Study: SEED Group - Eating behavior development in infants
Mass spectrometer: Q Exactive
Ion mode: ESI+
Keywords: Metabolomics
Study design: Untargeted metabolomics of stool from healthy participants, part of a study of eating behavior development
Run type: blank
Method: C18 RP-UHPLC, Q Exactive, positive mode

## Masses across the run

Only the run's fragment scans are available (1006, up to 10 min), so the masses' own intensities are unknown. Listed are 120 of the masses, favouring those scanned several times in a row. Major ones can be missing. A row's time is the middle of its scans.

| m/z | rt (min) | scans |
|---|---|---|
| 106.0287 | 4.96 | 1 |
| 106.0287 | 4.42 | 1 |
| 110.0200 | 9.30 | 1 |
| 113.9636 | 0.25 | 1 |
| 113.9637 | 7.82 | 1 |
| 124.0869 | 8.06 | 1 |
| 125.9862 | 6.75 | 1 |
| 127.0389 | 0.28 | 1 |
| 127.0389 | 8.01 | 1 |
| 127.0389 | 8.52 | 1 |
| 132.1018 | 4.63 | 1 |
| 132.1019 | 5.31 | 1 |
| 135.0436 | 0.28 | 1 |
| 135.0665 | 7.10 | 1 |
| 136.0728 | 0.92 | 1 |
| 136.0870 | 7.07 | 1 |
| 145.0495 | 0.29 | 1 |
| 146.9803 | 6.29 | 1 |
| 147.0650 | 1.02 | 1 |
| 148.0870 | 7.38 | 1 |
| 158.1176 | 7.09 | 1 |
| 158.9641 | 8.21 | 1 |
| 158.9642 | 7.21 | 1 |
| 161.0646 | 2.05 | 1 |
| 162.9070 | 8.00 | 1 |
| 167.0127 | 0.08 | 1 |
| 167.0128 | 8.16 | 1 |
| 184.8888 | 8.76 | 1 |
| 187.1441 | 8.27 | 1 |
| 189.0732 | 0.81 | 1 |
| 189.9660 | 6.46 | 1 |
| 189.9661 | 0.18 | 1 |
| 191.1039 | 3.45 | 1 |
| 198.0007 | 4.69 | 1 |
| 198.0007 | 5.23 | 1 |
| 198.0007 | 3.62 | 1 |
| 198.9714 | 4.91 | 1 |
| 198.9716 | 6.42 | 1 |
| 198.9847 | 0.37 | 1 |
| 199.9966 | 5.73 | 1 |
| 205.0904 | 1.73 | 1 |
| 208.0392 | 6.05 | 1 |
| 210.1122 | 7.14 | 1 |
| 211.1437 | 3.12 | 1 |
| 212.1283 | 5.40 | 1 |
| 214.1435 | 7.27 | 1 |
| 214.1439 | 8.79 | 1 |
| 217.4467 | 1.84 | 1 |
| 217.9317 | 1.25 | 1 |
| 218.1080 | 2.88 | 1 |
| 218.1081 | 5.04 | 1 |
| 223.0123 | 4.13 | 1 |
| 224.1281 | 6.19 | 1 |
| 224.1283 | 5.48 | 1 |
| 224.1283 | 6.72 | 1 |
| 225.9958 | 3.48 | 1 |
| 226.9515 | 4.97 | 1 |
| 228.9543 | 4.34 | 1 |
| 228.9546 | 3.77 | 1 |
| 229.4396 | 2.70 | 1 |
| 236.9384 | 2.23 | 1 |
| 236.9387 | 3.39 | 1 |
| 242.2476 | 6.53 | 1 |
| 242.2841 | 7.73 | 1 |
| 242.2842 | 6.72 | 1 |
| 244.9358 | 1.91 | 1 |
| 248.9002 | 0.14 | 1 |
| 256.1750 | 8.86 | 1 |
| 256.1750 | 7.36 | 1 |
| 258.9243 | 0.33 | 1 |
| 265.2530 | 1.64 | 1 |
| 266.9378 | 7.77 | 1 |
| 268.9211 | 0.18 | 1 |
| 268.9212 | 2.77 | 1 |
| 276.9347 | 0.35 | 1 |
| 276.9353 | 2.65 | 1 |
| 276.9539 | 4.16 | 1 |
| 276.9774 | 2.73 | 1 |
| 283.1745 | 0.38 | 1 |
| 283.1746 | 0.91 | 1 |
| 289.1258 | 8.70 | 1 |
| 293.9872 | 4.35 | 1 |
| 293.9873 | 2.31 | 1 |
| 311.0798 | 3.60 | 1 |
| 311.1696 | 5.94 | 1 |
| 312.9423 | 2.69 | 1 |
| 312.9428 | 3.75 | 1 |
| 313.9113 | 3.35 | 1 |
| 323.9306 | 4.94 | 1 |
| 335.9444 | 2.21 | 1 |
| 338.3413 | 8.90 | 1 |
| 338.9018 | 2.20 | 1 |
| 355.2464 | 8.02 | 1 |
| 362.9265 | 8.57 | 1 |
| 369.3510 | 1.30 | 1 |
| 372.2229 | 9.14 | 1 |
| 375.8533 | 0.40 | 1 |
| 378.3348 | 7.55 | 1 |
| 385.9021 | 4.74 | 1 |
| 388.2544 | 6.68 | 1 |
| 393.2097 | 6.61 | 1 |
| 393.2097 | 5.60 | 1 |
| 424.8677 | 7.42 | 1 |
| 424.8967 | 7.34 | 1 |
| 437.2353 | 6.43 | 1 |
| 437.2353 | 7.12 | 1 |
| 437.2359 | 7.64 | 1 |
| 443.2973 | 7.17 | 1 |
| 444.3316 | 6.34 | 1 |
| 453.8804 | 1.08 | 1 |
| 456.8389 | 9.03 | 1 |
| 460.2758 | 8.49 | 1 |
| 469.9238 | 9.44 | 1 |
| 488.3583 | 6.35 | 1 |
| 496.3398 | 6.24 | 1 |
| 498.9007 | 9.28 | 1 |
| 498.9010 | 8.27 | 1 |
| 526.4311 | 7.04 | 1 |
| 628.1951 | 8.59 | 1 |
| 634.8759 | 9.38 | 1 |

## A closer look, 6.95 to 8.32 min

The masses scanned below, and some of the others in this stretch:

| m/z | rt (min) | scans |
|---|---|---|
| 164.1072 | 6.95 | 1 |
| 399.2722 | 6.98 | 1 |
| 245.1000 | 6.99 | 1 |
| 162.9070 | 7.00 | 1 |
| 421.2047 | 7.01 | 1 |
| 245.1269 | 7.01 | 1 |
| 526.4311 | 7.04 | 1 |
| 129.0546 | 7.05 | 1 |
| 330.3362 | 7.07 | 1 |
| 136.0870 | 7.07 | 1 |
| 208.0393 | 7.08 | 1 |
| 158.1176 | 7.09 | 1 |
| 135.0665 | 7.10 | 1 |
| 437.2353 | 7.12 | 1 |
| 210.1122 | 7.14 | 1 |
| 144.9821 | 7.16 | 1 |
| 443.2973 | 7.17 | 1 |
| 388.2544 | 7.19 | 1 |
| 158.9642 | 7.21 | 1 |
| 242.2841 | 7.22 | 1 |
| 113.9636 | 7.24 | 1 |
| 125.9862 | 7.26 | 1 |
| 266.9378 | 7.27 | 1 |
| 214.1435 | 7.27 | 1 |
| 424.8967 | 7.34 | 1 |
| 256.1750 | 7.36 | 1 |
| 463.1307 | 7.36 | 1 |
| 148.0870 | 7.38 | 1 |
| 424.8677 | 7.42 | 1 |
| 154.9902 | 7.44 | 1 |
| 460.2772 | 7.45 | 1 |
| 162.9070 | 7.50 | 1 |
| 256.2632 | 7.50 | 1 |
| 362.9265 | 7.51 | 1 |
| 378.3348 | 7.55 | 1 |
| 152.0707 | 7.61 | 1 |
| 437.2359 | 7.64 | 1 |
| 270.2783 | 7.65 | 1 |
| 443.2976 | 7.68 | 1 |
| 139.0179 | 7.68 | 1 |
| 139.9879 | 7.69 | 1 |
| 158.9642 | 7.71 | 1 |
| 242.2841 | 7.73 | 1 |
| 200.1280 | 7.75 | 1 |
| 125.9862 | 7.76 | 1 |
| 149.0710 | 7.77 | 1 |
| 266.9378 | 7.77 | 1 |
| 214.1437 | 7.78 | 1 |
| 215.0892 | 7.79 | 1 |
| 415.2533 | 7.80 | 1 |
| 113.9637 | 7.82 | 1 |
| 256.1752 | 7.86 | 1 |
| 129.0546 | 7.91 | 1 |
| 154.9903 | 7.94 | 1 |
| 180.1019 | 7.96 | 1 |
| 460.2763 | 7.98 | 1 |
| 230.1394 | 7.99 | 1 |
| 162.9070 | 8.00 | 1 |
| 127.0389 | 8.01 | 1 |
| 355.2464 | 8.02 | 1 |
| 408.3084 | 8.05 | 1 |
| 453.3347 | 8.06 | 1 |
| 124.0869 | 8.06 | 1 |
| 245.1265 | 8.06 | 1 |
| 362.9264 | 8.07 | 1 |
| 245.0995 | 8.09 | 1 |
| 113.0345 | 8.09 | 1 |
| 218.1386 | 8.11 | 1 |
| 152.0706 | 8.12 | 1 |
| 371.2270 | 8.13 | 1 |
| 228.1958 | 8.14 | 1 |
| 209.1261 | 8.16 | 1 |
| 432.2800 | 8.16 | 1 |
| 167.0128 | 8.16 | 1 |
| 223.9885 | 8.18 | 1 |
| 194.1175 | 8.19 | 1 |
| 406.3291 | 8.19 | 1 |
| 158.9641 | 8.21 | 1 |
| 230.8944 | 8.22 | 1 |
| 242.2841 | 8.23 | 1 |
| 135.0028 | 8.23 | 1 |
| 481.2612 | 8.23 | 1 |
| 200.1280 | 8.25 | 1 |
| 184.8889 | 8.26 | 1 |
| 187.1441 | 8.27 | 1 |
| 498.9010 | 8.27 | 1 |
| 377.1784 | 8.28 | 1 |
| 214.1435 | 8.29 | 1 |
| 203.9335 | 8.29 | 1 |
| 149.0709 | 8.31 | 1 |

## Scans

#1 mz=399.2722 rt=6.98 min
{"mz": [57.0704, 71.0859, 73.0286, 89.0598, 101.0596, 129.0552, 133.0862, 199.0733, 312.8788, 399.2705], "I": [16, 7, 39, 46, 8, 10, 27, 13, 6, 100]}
Tentative composition C20H40NaO6+. This scan alone may not settle the call.
Peak assignments: m/z 399.2705 C20H40NaO6+ (precursor) | m/z 133.0862 C6H13O3+ | m/z 129.0552 C6H9O3+ | m/z 101.0596 C5H9O2+ | m/z 89.0598 C4H9O2+ | m/z 73.0286 C3H5O2+ | m/z 71.0859 C5H11+ | m/z 57.0704 C4H9+

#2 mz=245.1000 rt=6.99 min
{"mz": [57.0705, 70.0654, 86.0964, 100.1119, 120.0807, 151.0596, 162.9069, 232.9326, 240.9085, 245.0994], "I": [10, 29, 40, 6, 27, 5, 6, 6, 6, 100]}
Small ions: 120.0807 C8H10N+, 86.0964 C5H12N+, 70.0654 C4H8N+, 57.0705 C4H9+. Commonly read as 120.0807 (phenylalanine immonium), 86.0964 (leucine or isoleucine immonium), 70.0654 (proline immonium), though other structures fit. No confident formula. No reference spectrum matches.

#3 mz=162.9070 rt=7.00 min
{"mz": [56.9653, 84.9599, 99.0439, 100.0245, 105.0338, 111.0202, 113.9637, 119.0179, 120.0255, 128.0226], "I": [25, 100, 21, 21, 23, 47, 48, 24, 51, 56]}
No confident formula. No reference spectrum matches.

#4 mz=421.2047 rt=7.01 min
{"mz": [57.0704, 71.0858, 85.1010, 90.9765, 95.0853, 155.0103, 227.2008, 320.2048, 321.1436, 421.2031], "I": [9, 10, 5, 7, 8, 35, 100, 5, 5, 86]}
Ion C17H34NaO10+, likely [M+Na]+ of C17H34O10; structure open. Another ion of the same compound would help confirm this.
Peak assignments: m/z 421.2031 C17H34NaO10+ (precursor) | m/z 227.2008 C14H27O2+ | m/z 95.0853 C7H11+ | m/z 85.1010 C6H13+ | m/z 71.0858 C5H11+ | m/z 57.0704 C4H9+

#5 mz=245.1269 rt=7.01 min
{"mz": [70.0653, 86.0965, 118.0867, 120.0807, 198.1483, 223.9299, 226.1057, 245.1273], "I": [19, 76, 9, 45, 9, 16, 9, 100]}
[M+H]+ of C14H16N2O2; a weak lead is cyclo(L-Phe-D-Pro), O=C1NC(Cc2ccccc2)C(=O)N2CCCC12 or something close to it. This scan alone may not settle the call.
Structure candidates for C14H16N2O2 [M+H]+, most likely first: cyclo(L-Phe-D-Pro), O=C1NC(Cc2ccccc2)C(=O)N2CCCC12 0.32 | other 0.68
Peak assignments: m/z 245.1273 C14H17N2O2+ (precursor) | m/z 120.0807 C8H10N+ | m/z 118.0867 C5H12NO2+ | m/z 86.0965 C5H12N+ | m/z 70.0653 C4H8N+

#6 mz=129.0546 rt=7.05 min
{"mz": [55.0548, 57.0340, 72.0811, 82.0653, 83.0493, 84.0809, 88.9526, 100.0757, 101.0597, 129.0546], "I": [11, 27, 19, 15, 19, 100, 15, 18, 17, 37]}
Neutral losses: CO to 101.0597, CH2O2 to 83.0493, C2H2O3 to 55.0548. Small ions: 101.0597 C5H9O2+, 83.0493 C5H7O+, 57.0340 C3H5O+, 55.0548 C4H7+. No confident formula. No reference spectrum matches.

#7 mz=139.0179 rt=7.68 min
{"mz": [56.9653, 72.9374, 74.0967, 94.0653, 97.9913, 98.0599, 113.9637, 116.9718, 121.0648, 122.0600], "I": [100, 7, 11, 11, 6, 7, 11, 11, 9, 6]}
Likely inorganic or metal-containing ion.

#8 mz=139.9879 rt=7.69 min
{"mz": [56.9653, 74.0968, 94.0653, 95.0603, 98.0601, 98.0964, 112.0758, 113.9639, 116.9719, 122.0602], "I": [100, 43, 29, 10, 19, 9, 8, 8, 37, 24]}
No confident formula. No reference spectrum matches.

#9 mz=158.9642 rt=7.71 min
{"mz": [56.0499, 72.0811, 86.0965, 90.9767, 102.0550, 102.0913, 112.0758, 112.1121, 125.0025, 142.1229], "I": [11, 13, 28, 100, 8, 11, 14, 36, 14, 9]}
Likely salt cluster ion. This scan alone may not settle the call.

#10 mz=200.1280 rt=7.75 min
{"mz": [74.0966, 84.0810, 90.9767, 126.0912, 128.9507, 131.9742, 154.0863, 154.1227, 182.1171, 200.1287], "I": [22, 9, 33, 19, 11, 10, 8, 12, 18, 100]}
The ion is C10H18NO3+.
Peak assignments: m/z 200.1287 C10H18NO3+ (precursor) | m/z 182.1171 C10H16NO2+ | m/z 154.1227 C9H16NO+ | m/z 154.0863 C8H12NO2+ | m/z 126.0912 C7H12NO+ | m/z 84.0810 C5H10N+ | m/z 74.0966 C4H12N+

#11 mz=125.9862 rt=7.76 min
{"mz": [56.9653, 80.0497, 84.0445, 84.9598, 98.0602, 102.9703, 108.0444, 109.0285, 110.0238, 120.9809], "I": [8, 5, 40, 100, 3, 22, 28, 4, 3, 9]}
Likely calcium adduct ion: CaC3H4NO2+.

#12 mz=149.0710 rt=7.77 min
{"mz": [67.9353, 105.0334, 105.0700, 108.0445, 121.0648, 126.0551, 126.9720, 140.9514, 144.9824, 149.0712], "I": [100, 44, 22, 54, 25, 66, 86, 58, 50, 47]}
Small ions: 121.0648 C8H9O+, 108.0445 C6H6NO+, 105.0700 C8H9+. No confident formula. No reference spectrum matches.

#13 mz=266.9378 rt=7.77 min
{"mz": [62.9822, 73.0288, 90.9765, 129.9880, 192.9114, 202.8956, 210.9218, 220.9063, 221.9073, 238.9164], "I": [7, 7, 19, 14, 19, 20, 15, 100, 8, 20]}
Likely inorganic or metal-containing ion.

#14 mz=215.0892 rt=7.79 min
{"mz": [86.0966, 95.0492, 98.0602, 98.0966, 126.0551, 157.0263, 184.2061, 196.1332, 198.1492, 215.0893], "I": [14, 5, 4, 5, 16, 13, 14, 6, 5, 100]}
Small ions: 98.0602 C5H8NO+. No confident formula. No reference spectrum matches.

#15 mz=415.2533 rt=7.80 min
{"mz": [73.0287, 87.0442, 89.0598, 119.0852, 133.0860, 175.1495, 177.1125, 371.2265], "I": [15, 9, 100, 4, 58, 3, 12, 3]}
[M+H]+ of C18H38O10; best candidate, uncertain: Nonaethylene glycol, OCCOCCOCCOCCOCCOCCOCCOCCOCCO.
Structure candidates for C18H38O10 [M+H]+, most likely first: Nonaethylene glycol, OCCOCCOCCOCCOCCOCCOCCOCCOCCO 0.54 | other 0.46
Peak assignments: m/z 177.1125 C8H17O4+ | m/z 133.0860 C6H13O3+ | m/z 89.0598 C4H9O2+ | m/z 87.0442 C4H7O2+ | m/z 73.0287 C3H5O2+

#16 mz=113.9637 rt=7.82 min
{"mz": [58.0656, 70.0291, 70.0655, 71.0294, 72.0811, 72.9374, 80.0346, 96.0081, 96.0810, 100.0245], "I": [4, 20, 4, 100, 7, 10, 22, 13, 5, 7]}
Likely iron adduct ion: FeC2H4NO+. This scan alone may not settle the call.

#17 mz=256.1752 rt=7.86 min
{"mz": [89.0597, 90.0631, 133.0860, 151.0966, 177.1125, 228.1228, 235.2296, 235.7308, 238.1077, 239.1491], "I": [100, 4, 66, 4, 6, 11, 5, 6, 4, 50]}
[M+NH4]+ of C10H22O6; probably pentaethylene glycol, OCCOCCOCCOCCOCCO or a near isomer. Class: Organooxygen compounds.
Structure candidates for C10H22O6 [M+NH4]+, most likely first: pentaethylene glycol, OCCOCCOCCOCCOCCO 0.45 | other 0.55
Peak assignments: m/z 239.1491 C10H23O6+ | m/z 177.1125 C8H17O4+ | m/z 151.0966 C6H15O4+ | m/z 133.0860 C6H13O3+ | m/z 89.0597 C4H9O2+

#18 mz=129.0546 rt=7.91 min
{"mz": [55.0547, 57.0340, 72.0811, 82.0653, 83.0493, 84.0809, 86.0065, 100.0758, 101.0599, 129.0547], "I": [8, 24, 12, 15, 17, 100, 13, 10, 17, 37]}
Neutral losses: CO to 101.0599, CH2O2 to 83.0493. Small ions: 101.0599 C5H9O2+, 83.0493 C5H7O+, 57.0340 C3H5O+, 55.0547 C4H7+. No confident formula. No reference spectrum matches.

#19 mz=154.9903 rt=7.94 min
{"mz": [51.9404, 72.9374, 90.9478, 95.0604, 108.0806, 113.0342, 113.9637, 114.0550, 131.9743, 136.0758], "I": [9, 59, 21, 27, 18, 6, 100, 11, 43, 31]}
Likely iron adduct ion: FeC4H7N2O+.

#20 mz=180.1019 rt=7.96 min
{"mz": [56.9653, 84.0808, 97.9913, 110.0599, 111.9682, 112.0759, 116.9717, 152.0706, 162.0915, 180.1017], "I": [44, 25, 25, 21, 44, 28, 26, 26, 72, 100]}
Ion C10H14NO2+, likely [M+H]+ of C10H13NO2; structure open.
Peak assignments: m/z 180.1017 C10H14NO2+ (precursor) | m/z 162.0915 C10H12NO+ | m/z 152.0706 C8H10NO2+ | m/z 112.0759 C6H10NO+ | m/z 110.0599 C6H8NO+ | m/z 84.0808 C5H10N+

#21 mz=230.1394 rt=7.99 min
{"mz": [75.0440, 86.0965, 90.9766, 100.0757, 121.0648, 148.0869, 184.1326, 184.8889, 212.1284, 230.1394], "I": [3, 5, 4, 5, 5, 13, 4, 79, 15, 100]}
Tentative composition C11H20NO4+. This spectrum alone may not be enough to confirm it.

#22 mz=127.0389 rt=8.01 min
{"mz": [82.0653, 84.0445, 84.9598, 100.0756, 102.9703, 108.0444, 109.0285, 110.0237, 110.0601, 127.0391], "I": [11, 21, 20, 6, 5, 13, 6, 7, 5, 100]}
Neutral losses: H2O to 109.0285. Small ions: 109.0285 C6H5O2+. No confident formula. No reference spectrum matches.

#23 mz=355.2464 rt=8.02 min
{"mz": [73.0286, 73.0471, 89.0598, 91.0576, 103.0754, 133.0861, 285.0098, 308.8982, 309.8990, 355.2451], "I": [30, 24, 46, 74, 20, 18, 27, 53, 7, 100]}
Small ions: 133.0861 C6H13O3+, 103.0754 C5H11O2+, 89.0598 C4H9O2+, 73.0286 C3H5O2+. Commonly read as 133.0861 (polyethylene glycol unit), 89.0598 (polyethylene glycol unit), though other structures fit. No confident formula. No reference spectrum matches.

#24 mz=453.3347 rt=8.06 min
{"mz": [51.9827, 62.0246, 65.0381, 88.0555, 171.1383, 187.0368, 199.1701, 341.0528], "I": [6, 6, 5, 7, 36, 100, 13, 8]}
Tentative composition C30H45O3+. Possibly formed in the source. Much of the strong signal is not assigned to this ion.

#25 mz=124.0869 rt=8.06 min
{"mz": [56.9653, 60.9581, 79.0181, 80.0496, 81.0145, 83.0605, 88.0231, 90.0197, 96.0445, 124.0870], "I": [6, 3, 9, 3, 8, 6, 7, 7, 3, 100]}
Tentative composition C6H10N3+.

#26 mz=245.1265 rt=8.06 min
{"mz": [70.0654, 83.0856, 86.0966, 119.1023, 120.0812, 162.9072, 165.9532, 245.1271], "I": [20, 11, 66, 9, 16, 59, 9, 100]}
Small ions: 120.0812 C8H10N+, 86.0966 C5H12N+, 83.0856 C6H11+, 70.0654 C4H8N+. Commonly read as 120.0812 (phenylalanine immonium), 86.0966 (leucine or isoleucine immonium), 70.0654 (proline immonium), though other structures fit. No confident formula. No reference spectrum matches.

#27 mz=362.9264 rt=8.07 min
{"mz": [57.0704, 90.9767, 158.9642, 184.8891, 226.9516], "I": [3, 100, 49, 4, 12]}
Likely salt cluster ion.

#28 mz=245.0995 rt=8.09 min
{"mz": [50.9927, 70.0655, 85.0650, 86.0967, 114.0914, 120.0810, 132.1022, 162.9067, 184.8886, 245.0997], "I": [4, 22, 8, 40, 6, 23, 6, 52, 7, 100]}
Small ions: 120.0810 C8H10N+, 114.0914 C6H12NO+, 86.0967 C5H12N+, 85.0650 C5H9O+, 70.0655 C4H8N+. Commonly read as 120.0810 (phenylalanine immonium), 86.0967 (leucine or isoleucine immonium), 70.0655 (proline immonium), though other structures fit. No confident formula. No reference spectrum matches.

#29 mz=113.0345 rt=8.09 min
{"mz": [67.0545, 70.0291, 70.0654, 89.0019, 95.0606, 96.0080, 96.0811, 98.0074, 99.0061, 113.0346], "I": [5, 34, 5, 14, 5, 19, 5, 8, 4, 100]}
[M+H]+ of C4H4N2O2; best candidate, uncertain: Uracil, O=c1cc[nH]c(=O)[nH]1.

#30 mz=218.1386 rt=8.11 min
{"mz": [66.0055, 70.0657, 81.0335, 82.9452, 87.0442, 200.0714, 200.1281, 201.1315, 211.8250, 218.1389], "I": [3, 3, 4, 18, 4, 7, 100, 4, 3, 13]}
Tentative composition C10H20NO4+.
Peak assignments: m/z 218.1389 C10H20NO4+ (precursor) | m/z 200.1281 C10H18NO3+ | m/z 87.0442 C4H7O2+

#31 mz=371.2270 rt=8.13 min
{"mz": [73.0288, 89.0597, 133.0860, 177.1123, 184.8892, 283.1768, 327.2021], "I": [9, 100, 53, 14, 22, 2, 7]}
[M+H]+ of C16H34O9, probably Octaethylene glycol, OCCOCCOCCOCCOCCOCCOCCOCCO.
Structure candidates for C16H34O9 [M+H]+, most likely first: Octaethylene glycol, OCCOCCOCCOCCOCCOCCOCCOCCO 0.89 | other 0.11
Peak assignments: m/z 327.2021 C14H31O8+ | m/z 177.1123 C8H17O4+ from *CCOCCOCCOCCO | m/z 133.0860 C6H13O3+ from *CCOCCOCCO | m/z 89.0597 C4H9O2+ from *CCOCCO | m/z 73.0288 C3H5O2+

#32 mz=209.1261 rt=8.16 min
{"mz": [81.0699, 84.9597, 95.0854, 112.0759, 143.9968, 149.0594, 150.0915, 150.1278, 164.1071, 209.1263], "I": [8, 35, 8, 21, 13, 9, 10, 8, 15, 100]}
The ion is C9H18N2NaO2+. Another ion of the same compound would help confirm this.

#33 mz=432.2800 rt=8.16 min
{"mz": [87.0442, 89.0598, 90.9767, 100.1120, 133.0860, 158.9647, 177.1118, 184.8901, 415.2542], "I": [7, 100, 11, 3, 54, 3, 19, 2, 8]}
[M+NH4]+ of C18H38O10, probably Nonaethylene glycol, OCCOCCOCCOCCOCCOCCOCCOCCOCCO.
Structure candidates for C18H38O10 [M+NH4]+, most likely first: Nonaethylene glycol, OCCOCCOCCOCCOCCOCCOCCOCCOCCO 0.86 | other 0.14
Peak assignments: m/z 415.2542 C18H39O10+ | m/z 177.1118 C8H17O4+ from *CCOCCOCCOCCO | m/z 133.0860 C6H13O3+ from *CCOCCOCCO | m/z 89.0598 C4H9O2+ from *CCOCCO | m/z 87.0442 C4H7O2+

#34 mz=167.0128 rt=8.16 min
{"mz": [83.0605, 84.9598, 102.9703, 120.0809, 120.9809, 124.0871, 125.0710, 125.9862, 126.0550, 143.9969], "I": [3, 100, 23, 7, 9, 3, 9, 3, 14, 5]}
Likely calcium adduct ion: CaC5H7N2O2+.

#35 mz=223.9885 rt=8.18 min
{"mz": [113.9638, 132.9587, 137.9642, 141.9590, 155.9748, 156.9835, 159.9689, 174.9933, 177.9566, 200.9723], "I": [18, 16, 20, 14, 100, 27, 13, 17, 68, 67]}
Likely inorganic or metal-containing ion.

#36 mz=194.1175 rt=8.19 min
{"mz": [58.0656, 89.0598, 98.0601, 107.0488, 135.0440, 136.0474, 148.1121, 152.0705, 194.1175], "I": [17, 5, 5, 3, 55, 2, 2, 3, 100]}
[M]+ of C11H16NO2; best candidate, uncertain: (4-carboxyphenyl)methyl-trimethylazanium, C[N+](C)(C)Cc1ccc(C(=O)O)cc1.
Structure candidates for C11H16NO2 [M]+, most likely first: (4-carboxyphenyl)methyl-trimethylazanium, C[N+](C)(C)Cc1ccc(C(=O)O)cc1 0.56 | (3-carboxyphenyl)methyl-trimethylazanium, C[N+](C)(C)Cc1cccc(C(=O)O)c1 0.06 | other 0.38
Peak assignments: m/z 194.1175 C11H16NO2+ (precursor) | m/z 152.0705 C8H10NO2+ | m/z 135.0440 C8H7O2+ | m/z 107.0488 C7H7O+ | m/z 98.0601 C5H8NO+ | m/z 58.0656 C3H8N+

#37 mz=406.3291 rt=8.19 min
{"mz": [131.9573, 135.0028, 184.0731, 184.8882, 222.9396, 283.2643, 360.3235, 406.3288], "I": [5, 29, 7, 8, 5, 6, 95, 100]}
Tentative composition C23H45NNaO3+. This scan alone may not settle the call.
Structure candidates for C23H45NO3 [M+Na]+, most likely first: 11-(dodecanoylamino)undecanoic acid, CCCCCCCCCCCC(=O)NCCCCCCCCCCC(=O)O 0.12 | other 0.88
Peak assignments: m/z 406.3288 C23H45NNaO3+ (precursor) | m/z 360.3235 C22H43NNaO+ | m/z 283.2643 C18H35O2+

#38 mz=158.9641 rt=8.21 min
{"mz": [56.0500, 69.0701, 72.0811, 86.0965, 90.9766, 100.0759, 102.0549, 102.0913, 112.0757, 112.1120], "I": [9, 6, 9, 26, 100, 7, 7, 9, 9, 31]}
Likely salt cluster ion. This scan alone may not settle the call.

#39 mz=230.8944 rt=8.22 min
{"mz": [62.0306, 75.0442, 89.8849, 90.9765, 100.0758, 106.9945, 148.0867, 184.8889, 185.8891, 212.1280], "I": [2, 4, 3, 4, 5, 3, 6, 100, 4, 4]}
Neutral losses: CH2O2 to 184.8889. No confident formula. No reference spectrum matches.

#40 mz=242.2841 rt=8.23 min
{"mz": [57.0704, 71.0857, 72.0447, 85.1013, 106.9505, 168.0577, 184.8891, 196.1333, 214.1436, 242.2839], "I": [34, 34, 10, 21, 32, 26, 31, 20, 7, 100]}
The ion is C16H36N+. This scan alone may not settle the call.

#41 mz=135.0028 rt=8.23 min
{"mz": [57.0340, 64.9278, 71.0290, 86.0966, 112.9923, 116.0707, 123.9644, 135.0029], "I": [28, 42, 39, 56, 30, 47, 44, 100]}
Likely inorganic or metal-containing ion. This scan alone may not settle the call.

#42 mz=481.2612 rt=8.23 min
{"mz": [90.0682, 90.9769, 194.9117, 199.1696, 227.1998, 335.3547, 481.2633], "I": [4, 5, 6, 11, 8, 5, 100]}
[M+Na]+ of C20H42O11, probably decaethylene glycol, OCCOCCOCCOCCOCCOCCOCCOCCOCCOCCO. Class: Organooxygen compounds. Another ion of the same compound would help confirm this.
Peak assignments: m/z 481.2633 C20H42NaO11+ (precursor) | m/z 227.1998 C14H27O2+ | m/z 199.1696 C12H23O2+

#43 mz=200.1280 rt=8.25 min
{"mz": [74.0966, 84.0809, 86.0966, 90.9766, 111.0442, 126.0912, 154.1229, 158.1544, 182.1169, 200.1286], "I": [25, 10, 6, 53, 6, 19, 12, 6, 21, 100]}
Tentative composition C10H18NO3+.
Peak assignments: m/z 200.1286 C10H18NO3+ (precursor) | m/z 182.1169 C10H16NO2+ | m/z 154.1229 C9H16NO+ | m/z 126.0912 C7H12NO+ | m/z 111.0442 C6H7O2+ | m/z 86.0966 C5H12N+ | m/z 84.0809 C5H10N+ | m/z 74.0966 C4H12N+

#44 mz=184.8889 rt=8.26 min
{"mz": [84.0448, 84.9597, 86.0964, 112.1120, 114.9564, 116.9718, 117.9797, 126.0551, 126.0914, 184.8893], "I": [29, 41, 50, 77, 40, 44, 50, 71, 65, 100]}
No confident formula. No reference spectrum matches.

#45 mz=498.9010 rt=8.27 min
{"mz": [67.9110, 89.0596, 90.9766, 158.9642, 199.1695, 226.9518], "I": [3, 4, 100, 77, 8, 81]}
Likely salt cluster ion.

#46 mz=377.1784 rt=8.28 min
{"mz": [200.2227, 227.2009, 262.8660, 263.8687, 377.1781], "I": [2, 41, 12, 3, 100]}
Tentative composition C15H30NaO9+. Another ion of the same compound would help confirm this.

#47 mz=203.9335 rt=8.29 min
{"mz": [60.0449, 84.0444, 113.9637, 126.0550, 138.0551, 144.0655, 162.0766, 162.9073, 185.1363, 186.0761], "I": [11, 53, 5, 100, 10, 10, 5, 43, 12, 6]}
No confident formula. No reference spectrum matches.

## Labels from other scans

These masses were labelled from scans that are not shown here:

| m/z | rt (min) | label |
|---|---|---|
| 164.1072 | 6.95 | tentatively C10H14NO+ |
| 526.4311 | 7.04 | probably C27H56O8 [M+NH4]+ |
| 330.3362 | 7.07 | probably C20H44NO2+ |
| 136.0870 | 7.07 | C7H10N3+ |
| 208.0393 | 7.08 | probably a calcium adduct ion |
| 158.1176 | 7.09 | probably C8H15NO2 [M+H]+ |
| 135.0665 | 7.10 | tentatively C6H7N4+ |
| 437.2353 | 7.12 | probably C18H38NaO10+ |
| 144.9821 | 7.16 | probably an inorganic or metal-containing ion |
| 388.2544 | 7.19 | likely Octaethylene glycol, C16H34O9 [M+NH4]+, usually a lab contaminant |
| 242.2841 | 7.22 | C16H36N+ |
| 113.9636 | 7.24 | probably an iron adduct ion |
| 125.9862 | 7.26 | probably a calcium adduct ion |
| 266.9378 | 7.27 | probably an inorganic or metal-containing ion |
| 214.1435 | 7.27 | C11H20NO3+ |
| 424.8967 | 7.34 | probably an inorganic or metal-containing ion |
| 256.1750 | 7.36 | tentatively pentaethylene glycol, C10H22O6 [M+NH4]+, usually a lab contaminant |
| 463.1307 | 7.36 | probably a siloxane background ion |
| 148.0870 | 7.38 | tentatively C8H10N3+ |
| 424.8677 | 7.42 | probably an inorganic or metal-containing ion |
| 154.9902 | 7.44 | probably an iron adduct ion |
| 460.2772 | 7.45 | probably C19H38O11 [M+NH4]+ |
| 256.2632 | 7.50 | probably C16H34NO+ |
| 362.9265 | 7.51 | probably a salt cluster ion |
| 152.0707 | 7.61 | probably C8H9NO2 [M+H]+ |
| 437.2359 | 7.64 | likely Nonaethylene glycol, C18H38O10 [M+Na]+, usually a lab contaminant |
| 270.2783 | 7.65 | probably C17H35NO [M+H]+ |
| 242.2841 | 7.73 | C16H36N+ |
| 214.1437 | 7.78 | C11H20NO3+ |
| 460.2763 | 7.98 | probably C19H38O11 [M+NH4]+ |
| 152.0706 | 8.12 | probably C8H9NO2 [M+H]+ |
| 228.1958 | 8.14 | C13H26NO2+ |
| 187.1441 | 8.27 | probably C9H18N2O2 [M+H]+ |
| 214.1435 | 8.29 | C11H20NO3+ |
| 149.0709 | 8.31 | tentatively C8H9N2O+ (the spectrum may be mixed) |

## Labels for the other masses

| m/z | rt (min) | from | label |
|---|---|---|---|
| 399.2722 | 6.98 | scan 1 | tentatively C20H40NaO6+ |
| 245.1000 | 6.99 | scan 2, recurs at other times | unlabelled (perhaps background, or a peak's tail) |
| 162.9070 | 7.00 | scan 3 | unlabelled |
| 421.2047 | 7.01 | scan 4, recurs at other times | probably C17H34O10 [M+Na]+ (perhaps background, or a peak's tail) |
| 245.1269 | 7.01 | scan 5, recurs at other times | tentatively cyclo(L-Phe-D-Pro) or an isomer, C14H16N2O2 [M+H]+ (perhaps background, or a peak's tail) |
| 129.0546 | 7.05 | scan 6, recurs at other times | unlabelled (perhaps background, or a peak's tail) |
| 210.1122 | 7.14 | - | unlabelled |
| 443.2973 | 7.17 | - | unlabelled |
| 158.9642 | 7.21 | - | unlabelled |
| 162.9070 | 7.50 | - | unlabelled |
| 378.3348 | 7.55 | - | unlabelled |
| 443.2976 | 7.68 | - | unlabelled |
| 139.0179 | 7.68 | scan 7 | probably an inorganic or metal-containing ion |
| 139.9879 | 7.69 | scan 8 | unlabelled |
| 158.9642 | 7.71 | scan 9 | probably a salt cluster ion |
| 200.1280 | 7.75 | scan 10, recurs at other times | C10H18NO3+ (perhaps background, or a peak's tail) |
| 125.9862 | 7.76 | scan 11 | probably a calcium adduct ion |
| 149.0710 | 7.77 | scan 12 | unlabelled |
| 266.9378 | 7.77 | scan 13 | probably an inorganic or metal-containing ion |
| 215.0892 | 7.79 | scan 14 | unlabelled |
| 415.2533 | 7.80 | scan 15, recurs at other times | tentatively Nonaethylene glycol, C18H38O10 [M+H]+, usually a lab contaminant (perhaps background, or a peak's tail) |
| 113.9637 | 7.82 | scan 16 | probably an iron adduct ion |
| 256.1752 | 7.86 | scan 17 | likely pentaethylene glycol or an isomer, C10H22O6 [M+NH4]+, usually a lab contaminant |
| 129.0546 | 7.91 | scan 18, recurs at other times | unlabelled (perhaps background, or a peak's tail) |
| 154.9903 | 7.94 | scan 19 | probably an iron adduct ion |
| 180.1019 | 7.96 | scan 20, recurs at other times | probably C10H13NO2 [M+H]+ (perhaps background, or a peak's tail) |
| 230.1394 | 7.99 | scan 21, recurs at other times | tentatively C11H20NO4+ (perhaps background, or a peak's tail) |
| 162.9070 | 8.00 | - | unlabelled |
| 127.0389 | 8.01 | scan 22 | unlabelled |
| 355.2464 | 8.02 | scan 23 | unlabelled |
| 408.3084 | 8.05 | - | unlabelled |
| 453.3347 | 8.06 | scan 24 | tentatively C30H45O3+ (the spectrum may be mixed) |
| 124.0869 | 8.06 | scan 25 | tentatively C6H10N3+ |
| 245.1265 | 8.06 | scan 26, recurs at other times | unlabelled (perhaps background, or a peak's tail) |
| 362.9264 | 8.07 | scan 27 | probably a salt cluster ion |
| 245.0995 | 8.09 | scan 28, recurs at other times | unlabelled (perhaps background, or a peak's tail) |
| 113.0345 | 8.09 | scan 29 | tentatively Uracil, C4H4N2O2 [M+H]+ |
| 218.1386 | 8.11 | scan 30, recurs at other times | tentatively C10H20NO4+ (perhaps background, or a peak's tail) |
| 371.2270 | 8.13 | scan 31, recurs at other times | likely Octaethylene glycol, C16H34O9 [M+H]+, usually a lab contaminant (perhaps background, or a peak's tail) |
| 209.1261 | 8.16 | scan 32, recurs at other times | probably C9H18N2NaO2+ (perhaps background, or a peak's tail) |
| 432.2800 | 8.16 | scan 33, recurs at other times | likely Nonaethylene glycol, C18H38O10 [M+NH4]+, usually a lab contaminant (perhaps background, or a peak's tail) |
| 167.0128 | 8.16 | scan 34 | probably a calcium adduct ion |
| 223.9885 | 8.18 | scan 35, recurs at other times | probably an inorganic or metal-containing ion (perhaps background, or a peak's tail) |
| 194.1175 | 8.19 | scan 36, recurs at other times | tentatively (4-carboxyphenyl)methyl-trimethylazanium, C11H16NO2 [M]+, usually a lab contaminant (perhaps background, or a peak's tail) |
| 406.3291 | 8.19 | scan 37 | tentatively C23H45NNaO3+ |
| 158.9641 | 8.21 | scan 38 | probably a salt cluster ion |
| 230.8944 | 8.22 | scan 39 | unlabelled |
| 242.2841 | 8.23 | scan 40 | probably C16H36N+ |
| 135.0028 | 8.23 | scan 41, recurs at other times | probably an inorganic or metal-containing ion (perhaps background, or a peak's tail) |
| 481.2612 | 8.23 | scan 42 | likely decaethylene glycol, C20H42O11 [M+Na]+, usually a lab contaminant |
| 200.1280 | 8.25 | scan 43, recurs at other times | tentatively C10H18NO3+ (perhaps background, or a peak's tail) |
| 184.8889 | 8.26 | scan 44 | unlabelled |
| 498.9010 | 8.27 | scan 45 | probably a salt cluster ion |
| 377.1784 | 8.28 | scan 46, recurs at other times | tentatively C15H30NaO9+ (perhaps background, or a peak's tail) |
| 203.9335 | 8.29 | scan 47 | unlabelled |